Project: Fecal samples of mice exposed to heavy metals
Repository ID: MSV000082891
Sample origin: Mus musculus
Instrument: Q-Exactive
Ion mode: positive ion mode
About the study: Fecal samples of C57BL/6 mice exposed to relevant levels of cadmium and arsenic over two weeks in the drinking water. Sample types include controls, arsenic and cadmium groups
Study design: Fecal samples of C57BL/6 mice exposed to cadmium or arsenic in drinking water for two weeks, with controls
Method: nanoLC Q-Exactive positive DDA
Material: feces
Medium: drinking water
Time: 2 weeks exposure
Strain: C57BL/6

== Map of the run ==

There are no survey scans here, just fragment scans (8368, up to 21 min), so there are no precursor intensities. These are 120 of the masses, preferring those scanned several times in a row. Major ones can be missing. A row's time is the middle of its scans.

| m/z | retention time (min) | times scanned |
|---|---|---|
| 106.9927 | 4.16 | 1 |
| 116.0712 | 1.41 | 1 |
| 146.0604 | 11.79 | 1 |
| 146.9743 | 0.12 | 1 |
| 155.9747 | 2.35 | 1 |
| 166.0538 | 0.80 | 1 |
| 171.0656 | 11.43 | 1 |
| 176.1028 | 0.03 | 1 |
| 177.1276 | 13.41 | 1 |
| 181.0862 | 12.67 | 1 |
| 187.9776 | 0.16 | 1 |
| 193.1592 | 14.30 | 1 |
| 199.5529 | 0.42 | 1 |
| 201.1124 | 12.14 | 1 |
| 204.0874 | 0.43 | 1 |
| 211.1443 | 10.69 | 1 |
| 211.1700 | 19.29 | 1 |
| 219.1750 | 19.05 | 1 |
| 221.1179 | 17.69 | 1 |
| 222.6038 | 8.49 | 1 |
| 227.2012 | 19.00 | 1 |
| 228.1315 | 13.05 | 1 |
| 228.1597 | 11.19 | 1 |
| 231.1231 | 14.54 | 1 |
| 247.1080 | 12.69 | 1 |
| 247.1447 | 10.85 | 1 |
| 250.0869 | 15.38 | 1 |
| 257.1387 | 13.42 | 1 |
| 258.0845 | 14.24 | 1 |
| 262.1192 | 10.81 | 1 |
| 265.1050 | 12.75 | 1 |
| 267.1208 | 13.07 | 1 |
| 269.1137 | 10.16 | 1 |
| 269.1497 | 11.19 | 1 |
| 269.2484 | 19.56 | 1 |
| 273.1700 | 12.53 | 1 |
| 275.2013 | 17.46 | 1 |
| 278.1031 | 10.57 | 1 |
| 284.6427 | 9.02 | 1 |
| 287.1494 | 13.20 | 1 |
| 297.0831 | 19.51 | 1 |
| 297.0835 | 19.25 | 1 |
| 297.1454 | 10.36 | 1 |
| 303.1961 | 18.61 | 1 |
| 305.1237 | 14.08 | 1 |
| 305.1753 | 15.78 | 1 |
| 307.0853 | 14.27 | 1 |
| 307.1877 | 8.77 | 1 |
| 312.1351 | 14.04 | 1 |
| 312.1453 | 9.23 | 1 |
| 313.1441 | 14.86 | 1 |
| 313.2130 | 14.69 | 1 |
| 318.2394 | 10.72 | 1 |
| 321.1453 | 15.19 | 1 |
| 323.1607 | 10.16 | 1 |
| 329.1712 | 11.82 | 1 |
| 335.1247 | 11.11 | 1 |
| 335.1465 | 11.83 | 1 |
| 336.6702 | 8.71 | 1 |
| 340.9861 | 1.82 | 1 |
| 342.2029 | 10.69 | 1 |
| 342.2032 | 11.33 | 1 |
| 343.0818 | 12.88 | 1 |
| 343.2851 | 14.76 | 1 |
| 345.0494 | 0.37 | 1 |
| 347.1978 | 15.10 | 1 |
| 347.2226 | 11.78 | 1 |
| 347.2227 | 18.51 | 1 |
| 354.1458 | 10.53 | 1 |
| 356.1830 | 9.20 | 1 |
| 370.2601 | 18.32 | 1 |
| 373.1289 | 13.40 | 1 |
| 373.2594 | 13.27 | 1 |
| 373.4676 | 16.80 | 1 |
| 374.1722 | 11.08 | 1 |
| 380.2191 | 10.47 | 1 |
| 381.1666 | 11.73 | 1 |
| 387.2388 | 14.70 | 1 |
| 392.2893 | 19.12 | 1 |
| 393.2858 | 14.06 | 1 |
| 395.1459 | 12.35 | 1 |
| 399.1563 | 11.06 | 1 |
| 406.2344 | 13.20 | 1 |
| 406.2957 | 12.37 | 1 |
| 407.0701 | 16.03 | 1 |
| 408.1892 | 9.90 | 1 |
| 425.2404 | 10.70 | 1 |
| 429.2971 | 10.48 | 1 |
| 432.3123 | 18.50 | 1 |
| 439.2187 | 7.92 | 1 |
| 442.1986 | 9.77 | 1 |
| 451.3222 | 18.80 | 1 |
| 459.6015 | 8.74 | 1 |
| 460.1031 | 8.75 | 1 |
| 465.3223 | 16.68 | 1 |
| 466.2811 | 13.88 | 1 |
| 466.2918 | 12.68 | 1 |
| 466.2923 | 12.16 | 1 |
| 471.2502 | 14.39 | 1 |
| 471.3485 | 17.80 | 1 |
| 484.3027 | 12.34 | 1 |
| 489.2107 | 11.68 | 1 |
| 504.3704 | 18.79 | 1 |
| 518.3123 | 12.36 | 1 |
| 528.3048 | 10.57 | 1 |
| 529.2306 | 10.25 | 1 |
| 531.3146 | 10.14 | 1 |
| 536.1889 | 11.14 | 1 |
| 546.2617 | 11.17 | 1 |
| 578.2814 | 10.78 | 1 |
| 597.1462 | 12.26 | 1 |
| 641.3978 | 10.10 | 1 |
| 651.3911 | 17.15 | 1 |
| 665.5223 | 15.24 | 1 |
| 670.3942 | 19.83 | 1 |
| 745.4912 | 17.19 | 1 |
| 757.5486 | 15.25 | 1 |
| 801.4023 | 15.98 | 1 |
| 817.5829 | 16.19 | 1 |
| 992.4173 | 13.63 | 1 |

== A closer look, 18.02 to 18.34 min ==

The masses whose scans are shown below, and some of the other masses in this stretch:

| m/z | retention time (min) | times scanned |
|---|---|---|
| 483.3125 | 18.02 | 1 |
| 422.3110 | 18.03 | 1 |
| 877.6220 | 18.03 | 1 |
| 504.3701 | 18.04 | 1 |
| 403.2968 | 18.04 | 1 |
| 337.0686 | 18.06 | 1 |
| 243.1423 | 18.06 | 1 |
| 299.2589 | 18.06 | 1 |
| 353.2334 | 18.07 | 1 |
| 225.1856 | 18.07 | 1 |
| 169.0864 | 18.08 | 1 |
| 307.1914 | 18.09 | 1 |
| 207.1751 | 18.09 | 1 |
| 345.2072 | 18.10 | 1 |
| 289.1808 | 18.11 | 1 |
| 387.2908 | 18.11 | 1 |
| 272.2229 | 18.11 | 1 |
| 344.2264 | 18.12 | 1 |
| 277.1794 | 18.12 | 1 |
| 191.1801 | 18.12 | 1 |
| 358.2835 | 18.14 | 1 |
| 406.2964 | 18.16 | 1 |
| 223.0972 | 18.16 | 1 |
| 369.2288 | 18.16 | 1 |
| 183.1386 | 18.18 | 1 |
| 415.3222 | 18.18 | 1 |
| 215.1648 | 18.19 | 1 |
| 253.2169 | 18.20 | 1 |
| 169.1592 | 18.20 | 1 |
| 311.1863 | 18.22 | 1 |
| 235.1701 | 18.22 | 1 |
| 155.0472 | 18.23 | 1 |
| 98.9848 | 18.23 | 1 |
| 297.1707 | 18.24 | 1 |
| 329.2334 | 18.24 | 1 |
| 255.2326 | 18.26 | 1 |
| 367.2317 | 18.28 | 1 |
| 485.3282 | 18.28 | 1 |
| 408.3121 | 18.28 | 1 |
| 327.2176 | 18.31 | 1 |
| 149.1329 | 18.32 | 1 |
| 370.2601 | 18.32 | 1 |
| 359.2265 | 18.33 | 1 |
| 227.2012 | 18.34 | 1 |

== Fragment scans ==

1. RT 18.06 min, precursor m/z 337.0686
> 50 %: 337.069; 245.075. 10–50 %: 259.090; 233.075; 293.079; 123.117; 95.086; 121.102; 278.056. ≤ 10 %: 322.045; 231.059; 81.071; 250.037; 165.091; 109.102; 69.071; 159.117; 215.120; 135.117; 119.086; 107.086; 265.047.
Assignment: Mass differences fit CO2 to 293.079. Fragments with one fitting formula: 135.117 C10H15+, 123.117 C9H15+, 121.102 C9H13+, 119.086 C9H11+, 109.102 C8H13+, 107.086 C8H11+, 95.086 C7H11+, 81.071 C6H9+, 69.071 C5H9+. Formula: undetermined. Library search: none.

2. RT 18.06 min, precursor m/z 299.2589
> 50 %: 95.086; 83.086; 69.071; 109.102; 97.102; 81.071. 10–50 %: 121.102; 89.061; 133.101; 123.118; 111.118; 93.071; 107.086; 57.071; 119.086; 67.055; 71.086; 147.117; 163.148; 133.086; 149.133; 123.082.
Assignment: Composition C18H35O3+; not identified further.
Assigned peaks:
- m/z 57.071 C4H9+
- m/z 67.055 C5H7+
- m/z 69.071 C5H9+
- m/z 71.086 C5H11+
- m/z 81.071 C6H9+
- m/z 83.086 C6H11+
- m/z 93.071 C7H9+
- m/z 95.086 C7H11+
- m/z 97.102 C7H13+
- m/z 107.086 C8H11+
- m/z 109.102 C8H13+ (loss of C10H22O3)
- m/z 111.118 C8H15+ (loss of C10H20O3)
- m/z 119.086 C9H11+
- m/z 121.102 C9H13+
- m/z 123.082 C8H11O+
- m/z 123.118 C9H15+ (loss of C9H20O3)
- m/z 133.101 C10H13+
- m/z 147.117 C11H15+
- m/z 149.133 C11H17+
- m/z 163.148 C12H19+

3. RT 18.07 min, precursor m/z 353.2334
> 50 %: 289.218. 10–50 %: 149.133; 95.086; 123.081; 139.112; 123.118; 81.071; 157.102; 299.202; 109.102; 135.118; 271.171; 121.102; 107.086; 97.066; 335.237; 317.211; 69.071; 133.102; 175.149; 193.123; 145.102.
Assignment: Likely formula C20H32O5 ([M+H]+, ion C20H33O5+). Class: Prenol lipids.
Assigned peaks:
- m/z 69.071 C5H9+
- m/z 81.071 C6H9+
- m/z 95.086 C7H11+
- m/z 97.066 C6H9O+
- m/z 107.086 C8H11+
- m/z 109.102 C8H13+
- m/z 121.102 C9H13+
- m/z 123.081 C8H11O+
- m/z 123.118 C9H15+
- m/z 133.102 C10H13+
- m/z 135.118 C10H15+
- m/z 139.112 C9H15O+
- m/z 145.102 C11H13+
- m/z 149.133 C11H17+
- m/z 157.102 C12H13+
- m/z 175.149 C13H19+ (loss of C7H14O5)
- m/z 193.123 C12H17O2+ (loss of C8H16O3)
- m/z 271.171 C18H23O2+
- m/z 289.218 C19H29O2+ (loss of CH2O2 + H2O)
- m/z 299.202 C20H27O2+ (loss of 3 H2O)

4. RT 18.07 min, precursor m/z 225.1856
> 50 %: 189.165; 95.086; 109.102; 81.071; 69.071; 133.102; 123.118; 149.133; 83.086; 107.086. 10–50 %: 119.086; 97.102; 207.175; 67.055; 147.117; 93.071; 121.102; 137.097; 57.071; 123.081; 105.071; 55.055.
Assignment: Composition C14H25O2+; not identified further.
Assigned peaks:
- m/z 55.055 C4H7+ (loss of C10H18O2)
- m/z 57.071 C4H9+ (loss of C10H16O2)
- m/z 67.055 C5H7+ (loss of C9H18O2)
- m/z 69.071 C5H9+ (loss of C9H16O2)
- m/z 81.071 C6H9+ (loss of C8H16O2)
- m/z 83.086 C6H11+ (loss of C8H14O2)
- m/z 93.071 C7H9+ (loss of C7H16O2)
- m/z 95.086 C7H11+ (loss of C7H14O2)
- m/z 97.102 C7H13+ (loss of C7H12O2)
- m/z 105.071 C8H9+
- m/z 107.086 C8H11+ (loss of C6H14O2)
- m/z 109.102 C8H13+ (loss of C6H12O2)
- m/z 119.086 C9H11+
- m/z 121.102 C9H13+ (loss of C5H12O2)
- m/z 123.081 C8H11O+ (loss of C6H14O)
- m/z 123.118 C9H15+ (loss of C5H10O2)
- m/z 137.097 C9H13O+ (loss of C5H12O)
- m/z 147.117 C11H15+
- m/z 149.133 C11H17+ (loss of C3H8O2)
- m/z 189.165 C14H21+ (loss of 2 H2O)
- m/z 207.175 C14H23O+ (loss of H2O)

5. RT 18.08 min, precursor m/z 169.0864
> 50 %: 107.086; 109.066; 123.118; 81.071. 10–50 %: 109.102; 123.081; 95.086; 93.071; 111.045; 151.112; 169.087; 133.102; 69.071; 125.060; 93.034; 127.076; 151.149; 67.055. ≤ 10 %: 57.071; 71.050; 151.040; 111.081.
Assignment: Likely formula C9H12O3 ([M+H]+, ion C9H13O3+).
Assigned peaks:
- m/z 57.071 C4H9+ (loss of C5H4O3)
- m/z 67.055 C5H7+ (loss of C4H6O3)
- m/z 69.071 C5H9+ (loss of C4H4O3)
- m/z 71.050 C4H7O+ (loss of C5H6O2)
- m/z 81.071 C6H9+ (loss of C3H4O3)
- m/z 93.034 C6H5O+ (loss of C3H8O2)
- m/z 93.071 C7H9+ (loss of C2H4O3)
- m/z 95.086 C7H11+ (loss of C2H2O3)
- m/z 107.086 C8H11+ (loss of CH2O3)
- m/z 109.066 C7H9O+ (loss of C2H4O2)
- m/z 111.045 C6H7O2+ (loss of C3H6O)
- m/z 111.081 C7H11O+ (loss of C2H2O2)
- m/z 123.081 C8H11O+ (loss of CH2O2)
- m/z 125.060 C7H9O2+ (loss of C2H4O)
- m/z 127.076 C7H11O2+ (loss of C2H2O)
- m/z 169.087 C9H13O3+ (precursor)

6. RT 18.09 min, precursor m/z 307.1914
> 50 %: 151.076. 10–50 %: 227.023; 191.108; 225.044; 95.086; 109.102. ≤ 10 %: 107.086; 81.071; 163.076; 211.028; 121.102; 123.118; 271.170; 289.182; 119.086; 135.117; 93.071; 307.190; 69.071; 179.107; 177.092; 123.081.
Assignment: Likely formula C18H26O4 ([M+H]+, ion C18H27O4+).
Assigned peaks:
- m/z 69.071 C5H9+
- m/z 81.071 C6H9+
- m/z 93.071 C7H9+
- m/z 95.086 C7H11+
- m/z 107.086 C8H11+
- m/z 109.102 C8H13+ (loss of C10H14O4)
- m/z 119.086 C9H11+ (loss of C9H16O4)
- m/z 121.102 C9H13+ (loss of C9H14O4)
- m/z 123.081 C8H11O+ (loss of C10H16O3)
- m/z 123.118 C9H15+ (loss of C9H12O4)
- m/z 135.117 C10H15+ (loss of C8H12O4)
- m/z 151.076 C9H11O2+ (loss of C9H16O2)
- m/z 163.076 C10H11O2+ (loss of C8H16O2)
- m/z 177.092 C11H13O2+ (loss of C7H14O2)
- m/z 179.107 C11H15O2+ (loss of C7H12O2)
- m/z 191.108 C12H15O2+ (loss of C6H12O2)
- m/z 271.170 C18H23O2+ (loss of 2 H2O)
- m/z 289.182 C18H25O3+ (loss of H2O)
- m/z 307.190 C18H27O4+ (precursor)
Candidates for C18H26O4 [M+H]+, with the chance of each:
- 5'-Carboxy-gamma-chromanol, Cc1c(O)cc2c(c1C)OC(C)(CCCC(C)C(=O)O)CC2, p=36%
- none of these, p=64%

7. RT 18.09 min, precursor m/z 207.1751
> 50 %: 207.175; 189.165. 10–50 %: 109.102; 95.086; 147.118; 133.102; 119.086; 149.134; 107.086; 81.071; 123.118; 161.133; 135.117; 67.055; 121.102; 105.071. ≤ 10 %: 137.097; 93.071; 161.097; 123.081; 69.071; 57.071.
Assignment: Composition C14H23O+; not identified further.
Assigned peaks:
- m/z 57.071 C4H9+ (loss of C10H14O)
- m/z 67.055 C5H7+ (loss of C9H16O)
- m/z 69.071 C5H9+ (loss of C9H14O)
- m/z 81.071 C6H9+ (loss of C8H14O)
- m/z 93.071 C7H9+ (loss of C7H14O)
- m/z 95.086 C7H11+ (loss of C7H12O)
- m/z 105.071 C8H9+ (loss of C6H14O)
- m/z 107.086 C8H11+ (loss of C6H12O)
- m/z 109.102 C8H13+ (loss of C6H10O)
- m/z 119.086 C9H11+ (loss of C5H12O)
- m/z 121.102 C9H13+ (loss of C5H10O)
- m/z 123.081 C8H11O+ (loss of C6H12)
- m/z 123.118 C9H15+ (loss of C5H8O)
- m/z 133.102 C10H13+ (loss of C4H10O)
- m/z 135.117 C10H15+ (loss of C4H8O)
- m/z 137.097 C9H13O+ (loss of C5H10)
- m/z 147.118 C11H15+ (loss of C3H8O)
- m/z 149.134 C11H17+ (loss of C3H6O)
- m/z 161.133 C12H17+ (loss of C2H6O)
- m/z 189.165 C14H21+ (loss of H2O)
- m/z 207.175 C14H23O+ (precursor)

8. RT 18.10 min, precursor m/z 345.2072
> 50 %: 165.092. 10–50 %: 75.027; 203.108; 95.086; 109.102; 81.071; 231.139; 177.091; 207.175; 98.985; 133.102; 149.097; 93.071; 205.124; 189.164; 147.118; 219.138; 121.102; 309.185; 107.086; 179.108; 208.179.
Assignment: Composition C21H29O4+; not identified further.
Assigned peaks:
- m/z 81.071 C6H9+
- m/z 93.071 C7H9+
- m/z 95.086 C7H11+
- m/z 107.086 C8H11+
- m/z 109.102 C8H13+
- m/z 121.102 C9H13+
- m/z 133.102 C10H13+
- m/z 147.118 C11H15+ (loss of C10H14O4)
- m/z 149.097 C10H13O+ (loss of C11H16O3)
- m/z 165.092 C10H13O2+ (loss of C11H16O2)
- m/z 177.091 C11H13O2+ (loss of C10H16O2)
- m/z 179.108 C11H15O2+ (loss of C10H14O2)
- m/z 189.164 C14H21+ (loss of C7H8O4)
- m/z 203.108 C13H15O2+ (loss of C8H14O2)
- m/z 205.124 C13H17O2+ (loss of C8H12O2)
- m/z 207.175 C14H23O+ (loss of C7H6O3)
- m/z 219.138 C14H19O2+ (loss of C7H10O2)
- m/z 231.139 C15H19O2+ (loss of C6H10O2)

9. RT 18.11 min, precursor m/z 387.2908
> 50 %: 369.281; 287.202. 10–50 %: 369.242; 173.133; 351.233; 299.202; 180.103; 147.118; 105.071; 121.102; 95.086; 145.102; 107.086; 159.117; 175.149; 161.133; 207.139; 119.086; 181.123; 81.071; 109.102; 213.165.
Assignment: Likely formula C25H42O5 ([M+H-2H2O]+, ion C25H39O3+). Class: Steroids and steroid derivatives.
Assigned peaks:
- m/z 81.071 C6H9+
- m/z 95.086 C7H11+
- m/z 105.071 C8H9+
- m/z 107.086 C8H11+
- m/z 109.102 C8H13+
- m/z 119.086 C9H11+
- m/z 121.102 C9H13+
- m/z 145.102 C11H13+
- m/z 147.118 C11H15+
- m/z 159.117 C12H15+
- m/z 161.133 C12H17+
- m/z 173.133 C13H17+
- m/z 175.149 C13H19+
- m/z 181.123 C11H17O2+
- m/z 207.139 C13H19O2+ (loss of C12H20O)
- m/z 213.165 C16H21+ (loss of C9H18O3)
- m/z 287.202 C19H27O2+ (loss of C6H12O)
- m/z 299.202 C20H27O2+ (loss of C5H12O)
- m/z 369.281 C25H37O2+ (loss of H2O)

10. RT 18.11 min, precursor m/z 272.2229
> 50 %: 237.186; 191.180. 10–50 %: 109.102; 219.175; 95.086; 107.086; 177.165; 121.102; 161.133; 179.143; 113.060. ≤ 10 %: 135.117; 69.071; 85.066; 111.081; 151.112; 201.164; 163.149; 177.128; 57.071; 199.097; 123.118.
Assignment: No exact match. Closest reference: a known compound, C=CC(C)(O)CCC=C(C)C1CC=C(C)C(=O)O1 ([M+NH4]+ 268.1907), shifted by +4.0313 (+H4). Likely C15H26O3, observed as [M+NH4]+. The formula is firmer than the structure.
Assigned peaks:
- m/z 95.086 C7H11+ (loss of C8H19NO3)
- m/z 107.086 C8H11+
- m/z 109.102 C8H13+ (loss of C7H17NO3)
- m/z 111.081 C7H11O+ (loss of C8H19NO2)
- m/z 113.060 C6H9O2+ (loss of C9H21NO)
- m/z 121.102 C9H13+
- m/z 123.118 C9H15+ (loss of C6H15NO3)
- m/z 135.117 C10H15+
- m/z 161.133 C12H17+
- m/z 163.149 C12H19+
- m/z 177.128 C12H17O+
- m/z 177.165 C13H21+
- m/z 191.180 C14H23+
- m/z 219.175 C15H23O+ (loss of 2 H2O + NH3)
- m/z 237.186 C15H25O2+ (loss of H2O + NH3)

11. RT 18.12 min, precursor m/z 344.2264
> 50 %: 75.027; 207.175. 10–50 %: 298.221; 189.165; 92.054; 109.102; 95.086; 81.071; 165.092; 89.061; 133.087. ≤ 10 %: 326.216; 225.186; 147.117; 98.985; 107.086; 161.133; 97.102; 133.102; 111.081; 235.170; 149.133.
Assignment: Likely formula C18H33NO3S ([M+H]+, ion C18H34NO3S+).
Assigned peaks:
- m/z 75.027 C3H7S+
- m/z 81.071 C6H9+
- m/z 92.054 C3H10NS+
- m/z 95.086 C7H11+
- m/z 97.102 C7H13+
- m/z 107.086 C8H11+
- m/z 109.102 C8H13+
- m/z 111.081 C7H11O+
- m/z 133.102 C10H13+
- m/z 147.117 C11H15+
- m/z 149.133 C11H17+ (loss of C7H17NO3S)
- m/z 161.133 C12H17+
- m/z 165.092 C10H13O2+
- m/z 189.165 C14H21+
- m/z 207.175 C14H23O+ (loss of C4H11NO2S)
- m/z 225.186 C14H25O2+ (loss of C4H9NOS)
- m/z 235.170 C15H23O2+
- m/z 298.221 C17H32NOS+ (loss of CH2O2)
- m/z 326.216 C18H32NO2S+ (loss of H2O)

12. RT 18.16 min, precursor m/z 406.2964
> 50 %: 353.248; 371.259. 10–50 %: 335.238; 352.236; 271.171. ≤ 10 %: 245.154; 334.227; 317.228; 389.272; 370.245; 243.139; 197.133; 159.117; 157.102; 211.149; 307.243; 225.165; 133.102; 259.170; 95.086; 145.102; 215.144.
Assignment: Tentatively 3,12-Diketocholanic acid, CC(CCC(=O)O)C1CCC2C3CCC4CC(=O)CCC4(C)C3CC(=O)C12C or a related isomer (C24H36O4, [M+NH4]+). Class: Steroids and steroid derivatives.
Assigned peaks:
- m/z 95.086 C7H11+
- m/z 133.102 C10H13+
- m/z 145.102 C11H13+
- m/z 157.102 C12H13+
- m/z 159.117 C12H15+
- m/z 211.149 C16H19+
- m/z 215.144 C15H19O+ (loss of C9H21NO3)
- m/z 245.154 C16H21O2+ (loss of C8H19NO2)
- m/z 259.170 C17H23O2+ (loss of C7H17NO2)
- m/z 307.243 C23H31+
- m/z 317.228 C24H29+
- m/z 335.238 C24H31O+
- m/z 353.248 C24H33O2+ (loss of 2 H2O + NH3)
- m/z 371.259 C24H35O3+ (loss of H2O + NH3)
- m/z 389.272 C24H37O4+ (loss of NH3)
Candidates for C24H36O4 [M+NH4]+, with the chance of each:
- 3,12-Diketocholanic acid, CC(CCC(=O)O)C1CCC2C3CCC4CC(=O)CCC4(C)C3CC(=O)C12C, p=24%
- 3,7-Diketocholanic acid, CC(CCC(=O)O)C1CCC2C3C(=O)CC4CC(=O)CCC4(C)C3CCC12C, p=11%
- 3,6-Diketocholanic acid, CC(CCC(=O)O)C1CCC2C3CC(=O)C4CC(=O)CCC4(C)C3CCC12C, p=5%
- 3beta-Hydroxy-19-oxochol-5-en-24-oic Acid, CC(CCC(=O)O)C1CCC2C3CC=C4CC(O)CCC4(C=O)C3CCC12C, p=5%
- 7,12-Dioxo-5beta-cholan-24-oic acid, CC(CCC(=O)O)C1CCC2C3C(=O)CC4CCCCC4(C)C3CC(=O)C12C, p=4%
- none of these, p=51%

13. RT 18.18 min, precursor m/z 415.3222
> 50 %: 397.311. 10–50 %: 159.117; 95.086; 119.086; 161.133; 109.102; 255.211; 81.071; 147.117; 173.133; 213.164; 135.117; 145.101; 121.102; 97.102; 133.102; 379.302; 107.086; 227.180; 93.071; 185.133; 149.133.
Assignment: Composition C27H43O3+; not identified further.
Assigned peaks:
- m/z 81.071 C6H9+
- m/z 93.071 C7H9+
- m/z 95.086 C7H11+
- m/z 97.102 C7H13+
- m/z 107.086 C8H11+
- m/z 109.102 C8H13+
- m/z 119.086 C9H11+
- m/z 121.102 C9H13+
- m/z 133.102 C10H13+
- m/z 135.117 C10H15+
- m/z 145.101 C11H13+
- m/z 147.117 C11H15+
- m/z 149.133 C11H17+
- m/z 159.117 C12H15+
- m/z 161.133 C12H17+
- m/z 173.133 C13H17+
- m/z 185.133 C14H17+
- m/z 213.164 C16H21+
- m/z 227.180 C17H23+ (loss of C10H20O3)
- m/z 255.211 C19H27+ (loss of C8H16O3)
- m/z 379.302 C27H39O+ (loss of 2 H2O)
- m/z 397.311 C27H41O2+ (loss of H2O)

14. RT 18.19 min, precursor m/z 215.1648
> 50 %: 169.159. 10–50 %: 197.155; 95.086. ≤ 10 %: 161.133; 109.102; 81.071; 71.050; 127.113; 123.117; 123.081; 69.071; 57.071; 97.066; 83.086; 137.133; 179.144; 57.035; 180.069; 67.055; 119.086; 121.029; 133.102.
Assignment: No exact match. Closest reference: Sebacic acid, O=C(O)CCCCCCCCC(=O)O ([M+H-H2O]+ 185.1172), shifted by +30.0470 (+C2H6). Ion formula C12H23O3+. The link is tentative.
Assigned peaks:
- m/z 67.055 C5H7+ (loss of C7H16O3)
- m/z 69.071 C5H9+ (loss of C7H14O3)
- m/z 81.071 C6H9+ (loss of C6H14O3)
- m/z 95.086 C7H11+ (loss of C5H12O3)
- m/z 97.066 C6H9O+ (loss of C6H14O2)
- m/z 109.102 C8H13+ (loss of C4H10O3)
- m/z 119.086 C9H11+
- m/z 123.117 C9H15+ (loss of C3H8O3)
- m/z 127.113 C8H15O+ (loss of C4H8O2)
- m/z 137.133 C10H17+ (loss of C2H6O3)
- m/z 161.133 C12H17+ (loss of 3 H2O)
- m/z 169.159 C11H21O+ (loss of CH2O2)
- m/z 179.144 C12H19O+ (loss of 2 H2O)
- m/z 197.155 C12H21O2+ (loss of H2O)

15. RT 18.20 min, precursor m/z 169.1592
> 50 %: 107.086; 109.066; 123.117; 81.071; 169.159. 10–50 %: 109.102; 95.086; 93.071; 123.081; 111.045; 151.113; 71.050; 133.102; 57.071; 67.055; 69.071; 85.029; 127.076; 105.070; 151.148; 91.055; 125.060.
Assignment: Composition C11H21O+; not identified further. May be an in-source fragment.
Assigned peaks:
- m/z 57.071 C4H9+ (loss of C7H12O)
- m/z 67.055 C5H7+ (loss of C6H14O)
- m/z 69.071 C5H9+ (loss of C6H12O)
- m/z 71.050 C4H7O+ (loss of C7H14)
- m/z 81.071 C6H9+ (loss of C5H12O)
- m/z 95.086 C7H11+ (loss of C4H10O)
- m/z 107.086 C8H11+
- m/z 109.102 C8H13+ (loss of C3H8O)
- m/z 123.117 C9H15+ (loss of C2H6O)
- m/z 151.148 C11H19+ (loss of H2O)
- m/z 169.159 C11H21O+ (precursor)

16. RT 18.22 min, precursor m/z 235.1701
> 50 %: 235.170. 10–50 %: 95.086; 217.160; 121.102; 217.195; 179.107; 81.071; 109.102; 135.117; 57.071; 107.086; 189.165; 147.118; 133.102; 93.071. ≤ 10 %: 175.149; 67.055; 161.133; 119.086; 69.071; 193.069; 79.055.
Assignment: Composition C15H23O2+; not identified further.
Assigned peaks:
- m/z 57.071 C4H9+ (loss of C11H14O2)
- m/z 67.055 C5H7+ (loss of C10H16O2)
- m/z 69.071 C5H9+ (loss of C10H14O2)
- m/z 79.055 C6H7+ (loss of C9H16O2)
- m/z 81.071 C6H9+ (loss of C9H14O2)
- m/z 93.071 C7H9+ (loss of C8H14O2)
- m/z 95.086 C7H11+ (loss of C8H12O2)
- m/z 107.086 C8H11+ (loss of C7H12O2)
- m/z 109.102 C8H13+ (loss of C7H10O2)
- m/z 119.086 C9H11+ (loss of C6H12O2)
- m/z 121.102 C9H13+ (loss of C6H10O2)
- m/z 133.102 C10H13+ (loss of C5H10O2)
- m/z 135.117 C10H15+ (loss of C5H8O2)
- m/z 147.118 C11H15+ (loss of C4H8O2)
- m/z 161.133 C12H17+ (loss of C3H6O2)
- m/z 175.149 C13H19+ (loss of C2H4O2)
- m/z 179.107 C11H15O2+ (loss of C4H8)
- m/z 189.165 C14H21+ (loss of CH2O2)
- m/z 217.160 C15H21O+ (loss of H2O)
- m/z 235.170 C15H23O2+ (precursor)

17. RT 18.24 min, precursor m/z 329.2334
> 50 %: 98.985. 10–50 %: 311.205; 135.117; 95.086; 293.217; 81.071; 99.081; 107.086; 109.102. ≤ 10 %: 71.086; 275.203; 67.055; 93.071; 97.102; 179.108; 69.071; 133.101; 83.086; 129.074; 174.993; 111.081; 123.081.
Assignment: Tentative composition C18H33O5+. Another ion of the same compound would help confirm this. Some main peaks are unassigned, so the spectrum may be mixed.

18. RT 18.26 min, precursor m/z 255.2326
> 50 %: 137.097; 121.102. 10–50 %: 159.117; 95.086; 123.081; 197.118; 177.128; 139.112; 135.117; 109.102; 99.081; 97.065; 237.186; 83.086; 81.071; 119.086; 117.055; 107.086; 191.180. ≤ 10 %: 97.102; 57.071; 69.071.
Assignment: Likely formula C16H30O2 ([M+H]+, ion C16H31O2+).
Assigned peaks:
- m/z 57.071 C4H9+ (loss of C12H22O2)
- m/z 69.071 C5H9+ (loss of C11H22O2)
- m/z 81.071 C6H9+ (loss of C10H22O2)
- m/z 83.086 C6H11+ (loss of C10H20O2)
- m/z 95.086 C7H11+ (loss of C9H20O2)
- m/z 97.065 C6H9O+ (loss of C10H22O)
- m/z 97.102 C7H13+ (loss of C9H18O2)
- m/z 99.081 C6H11O+ (loss of C10H20O)
- m/z 107.086 C8H11+
- m/z 109.102 C8H13+ (loss of C8H18O2)
- m/z 119.086 C9H11+
- m/z 121.102 C9H13+
- m/z 123.081 C8H11O+
- m/z 135.117 C10H15+
- m/z 137.097 C9H13O+
- m/z 139.112 C9H15O+ (loss of C7H16O)
- m/z 191.180 C14H23+

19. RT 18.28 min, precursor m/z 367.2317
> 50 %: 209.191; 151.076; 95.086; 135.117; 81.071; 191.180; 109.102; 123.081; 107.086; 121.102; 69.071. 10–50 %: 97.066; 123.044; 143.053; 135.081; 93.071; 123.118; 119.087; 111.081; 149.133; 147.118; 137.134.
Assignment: Fragments with one fitting formula: 149.133 C11H17+, 147.118 C11H15+, 137.134 C10H17+, 135.117 C10H15+, 123.118 C9H15+, 123.081 C8H11O+, 121.102 C9H13+, 119.087 C9H11+, 111.081 C7H11O+, 109.102 C8H13+, 107.086 C8H11+, 97.066 C6H9O+, 95.086 C7H11+, 93.071 C7H9+, 81.071 C6H9+, 69.071 C5H9+. Candidate ion formulas, none certain: C21H35O3S+, score 0.37. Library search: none.

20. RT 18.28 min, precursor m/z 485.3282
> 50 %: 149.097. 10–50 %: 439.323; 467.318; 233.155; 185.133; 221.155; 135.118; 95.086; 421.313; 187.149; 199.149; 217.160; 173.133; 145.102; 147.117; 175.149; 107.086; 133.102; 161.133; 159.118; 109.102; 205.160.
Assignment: Level 3: related to the [M+H]+ ion of a known compound, C=C(C)C1CCC2(C(=O)O)CCC3(C)C(CCC4C5(C)CCC(=O)C(C)(C)C5C(O)CC43C)C12, with +O -H2 (+13.9793 Da). That gives C30H44O5 ([M+H]+). Treat the relationship as a lead only.
Assigned peaks:
- m/z 95.086 C7H11+
- m/z 107.086 C8H11+
- m/z 109.102 C8H13+
- m/z 133.102 C10H13+
- m/z 135.118 C10H15+
- m/z 145.102 C11H13+
- m/z 147.117 C11H15+
- m/z 149.097 C10H13O+
- m/z 159.118 C12H15+
- m/z 161.133 C12H17+
- m/z 173.133 C13H17+
- m/z 175.149 C13H19+
- m/z 185.133 C14H17+
- m/z 187.149 C14H19+
- m/z 199.149 C15H19+
- m/z 205.160 C14H21O+
- m/z 217.160 C15H21O+
- m/z 233.155 C15H21O2+
- m/z 421.313 C29H41O2+ (loss of CH2O2 + H2O)
- m/z 467.318 C30H43O4+ (loss of H2O)

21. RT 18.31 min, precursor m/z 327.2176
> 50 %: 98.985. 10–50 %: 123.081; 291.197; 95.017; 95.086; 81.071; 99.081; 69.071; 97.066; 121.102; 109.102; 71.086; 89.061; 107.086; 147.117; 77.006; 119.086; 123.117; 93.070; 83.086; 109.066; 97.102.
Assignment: Tentative composition C18H31O5+.
Assigned peaks:
- m/z 69.071 C5H9+
- m/z 71.086 C5H11+
- m/z 81.071 C6H9+
- m/z 83.086 C6H11+
- m/z 93.070 C7H9+
- m/z 95.086 C7H11+
- m/z 97.066 C6H9O+
- m/z 97.102 C7H13+
- m/z 99.081 C6H11O+
- m/z 107.086 C8H11+
- m/z 109.066 C7H9O+
- m/z 109.102 C8H13+
- m/z 119.086 C9H11+
- m/z 121.102 C9H13+
- m/z 123.081 C8H11O+
- m/z 123.117 C9H15+
- m/z 147.117 C11H15+ (loss of C7H16O5)
- m/z 291.197 C18H27O3+ (loss of 2 H2O)

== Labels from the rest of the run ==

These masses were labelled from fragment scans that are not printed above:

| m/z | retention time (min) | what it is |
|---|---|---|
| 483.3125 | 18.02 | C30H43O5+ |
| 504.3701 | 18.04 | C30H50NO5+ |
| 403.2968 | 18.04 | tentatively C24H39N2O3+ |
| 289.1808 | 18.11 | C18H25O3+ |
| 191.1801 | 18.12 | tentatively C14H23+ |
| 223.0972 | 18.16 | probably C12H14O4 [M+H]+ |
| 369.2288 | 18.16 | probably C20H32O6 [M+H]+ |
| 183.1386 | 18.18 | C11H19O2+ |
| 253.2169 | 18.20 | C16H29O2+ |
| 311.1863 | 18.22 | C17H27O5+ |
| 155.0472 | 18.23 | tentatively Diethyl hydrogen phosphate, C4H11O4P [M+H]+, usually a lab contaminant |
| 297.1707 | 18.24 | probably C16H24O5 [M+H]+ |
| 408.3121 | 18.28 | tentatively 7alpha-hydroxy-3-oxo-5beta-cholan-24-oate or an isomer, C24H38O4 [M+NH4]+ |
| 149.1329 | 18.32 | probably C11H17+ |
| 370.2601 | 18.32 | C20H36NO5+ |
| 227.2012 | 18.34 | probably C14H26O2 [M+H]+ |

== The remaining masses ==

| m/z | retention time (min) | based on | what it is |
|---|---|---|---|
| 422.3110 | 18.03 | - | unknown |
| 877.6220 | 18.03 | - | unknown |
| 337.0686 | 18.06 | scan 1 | unknown |
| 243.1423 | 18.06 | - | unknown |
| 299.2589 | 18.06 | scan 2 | C18H35O3+ |
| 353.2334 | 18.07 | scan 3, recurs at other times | probably C20H32O5 [M+H]+ (perhaps background, or a peak's tail) |
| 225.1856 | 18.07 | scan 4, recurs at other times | C14H25O2+ (perhaps background, or a peak's tail) |
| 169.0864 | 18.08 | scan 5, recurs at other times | probably C9H12O3 [M+H]+ (perhaps background, or a peak's tail) |
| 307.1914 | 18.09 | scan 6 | probably C18H26O4 [M+H]+ |
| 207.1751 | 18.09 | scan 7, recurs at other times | C14H23O+ (perhaps background, or a peak's tail) |
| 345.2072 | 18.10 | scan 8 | C21H29O4+ |
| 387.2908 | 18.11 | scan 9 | probably C25H42O5 [M+H-2H2O]+ |
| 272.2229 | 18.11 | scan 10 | probably C15H26O3 [M+NH4]+ |
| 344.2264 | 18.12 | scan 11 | probably C18H33NO3S [M+H]+ |
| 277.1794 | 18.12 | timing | probably [M+Na]+ of the molecule that gives 272.2229 (C15H26O3) |
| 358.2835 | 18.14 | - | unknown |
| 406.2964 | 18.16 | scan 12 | tentatively 3,12-Diketocholanic acid or an isomer, C24H36O4 [M+NH4]+ |
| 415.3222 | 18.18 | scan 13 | C27H43O3+ |
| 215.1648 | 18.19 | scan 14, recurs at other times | C12H23O3+ (perhaps background, or a peak's tail) |
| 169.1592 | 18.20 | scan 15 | C11H21O+ |
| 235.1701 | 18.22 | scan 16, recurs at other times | C15H23O2+ (perhaps background, or a peak's tail) |
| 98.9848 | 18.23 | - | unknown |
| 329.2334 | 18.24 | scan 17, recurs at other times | tentatively C18H33O5+ (the spectrum may be mixed) (perhaps background, or a peak's tail) |
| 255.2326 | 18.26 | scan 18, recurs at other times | probably C16H30O2 [M+H]+ (perhaps background, or a peak's tail) |
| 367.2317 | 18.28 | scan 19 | unknown |
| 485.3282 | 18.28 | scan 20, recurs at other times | probably C30H44O5 [M+H]+ (perhaps background, or a peak's tail) |
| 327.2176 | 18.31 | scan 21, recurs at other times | tentatively C18H31O5+ (perhaps background, or a peak's tail) |
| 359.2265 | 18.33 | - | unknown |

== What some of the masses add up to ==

- At 18.11 min, 2 masses probably come from one molecule, C15H26O3: 272.2229 [M+NH4]+ and 277.1794 [M+Na]+.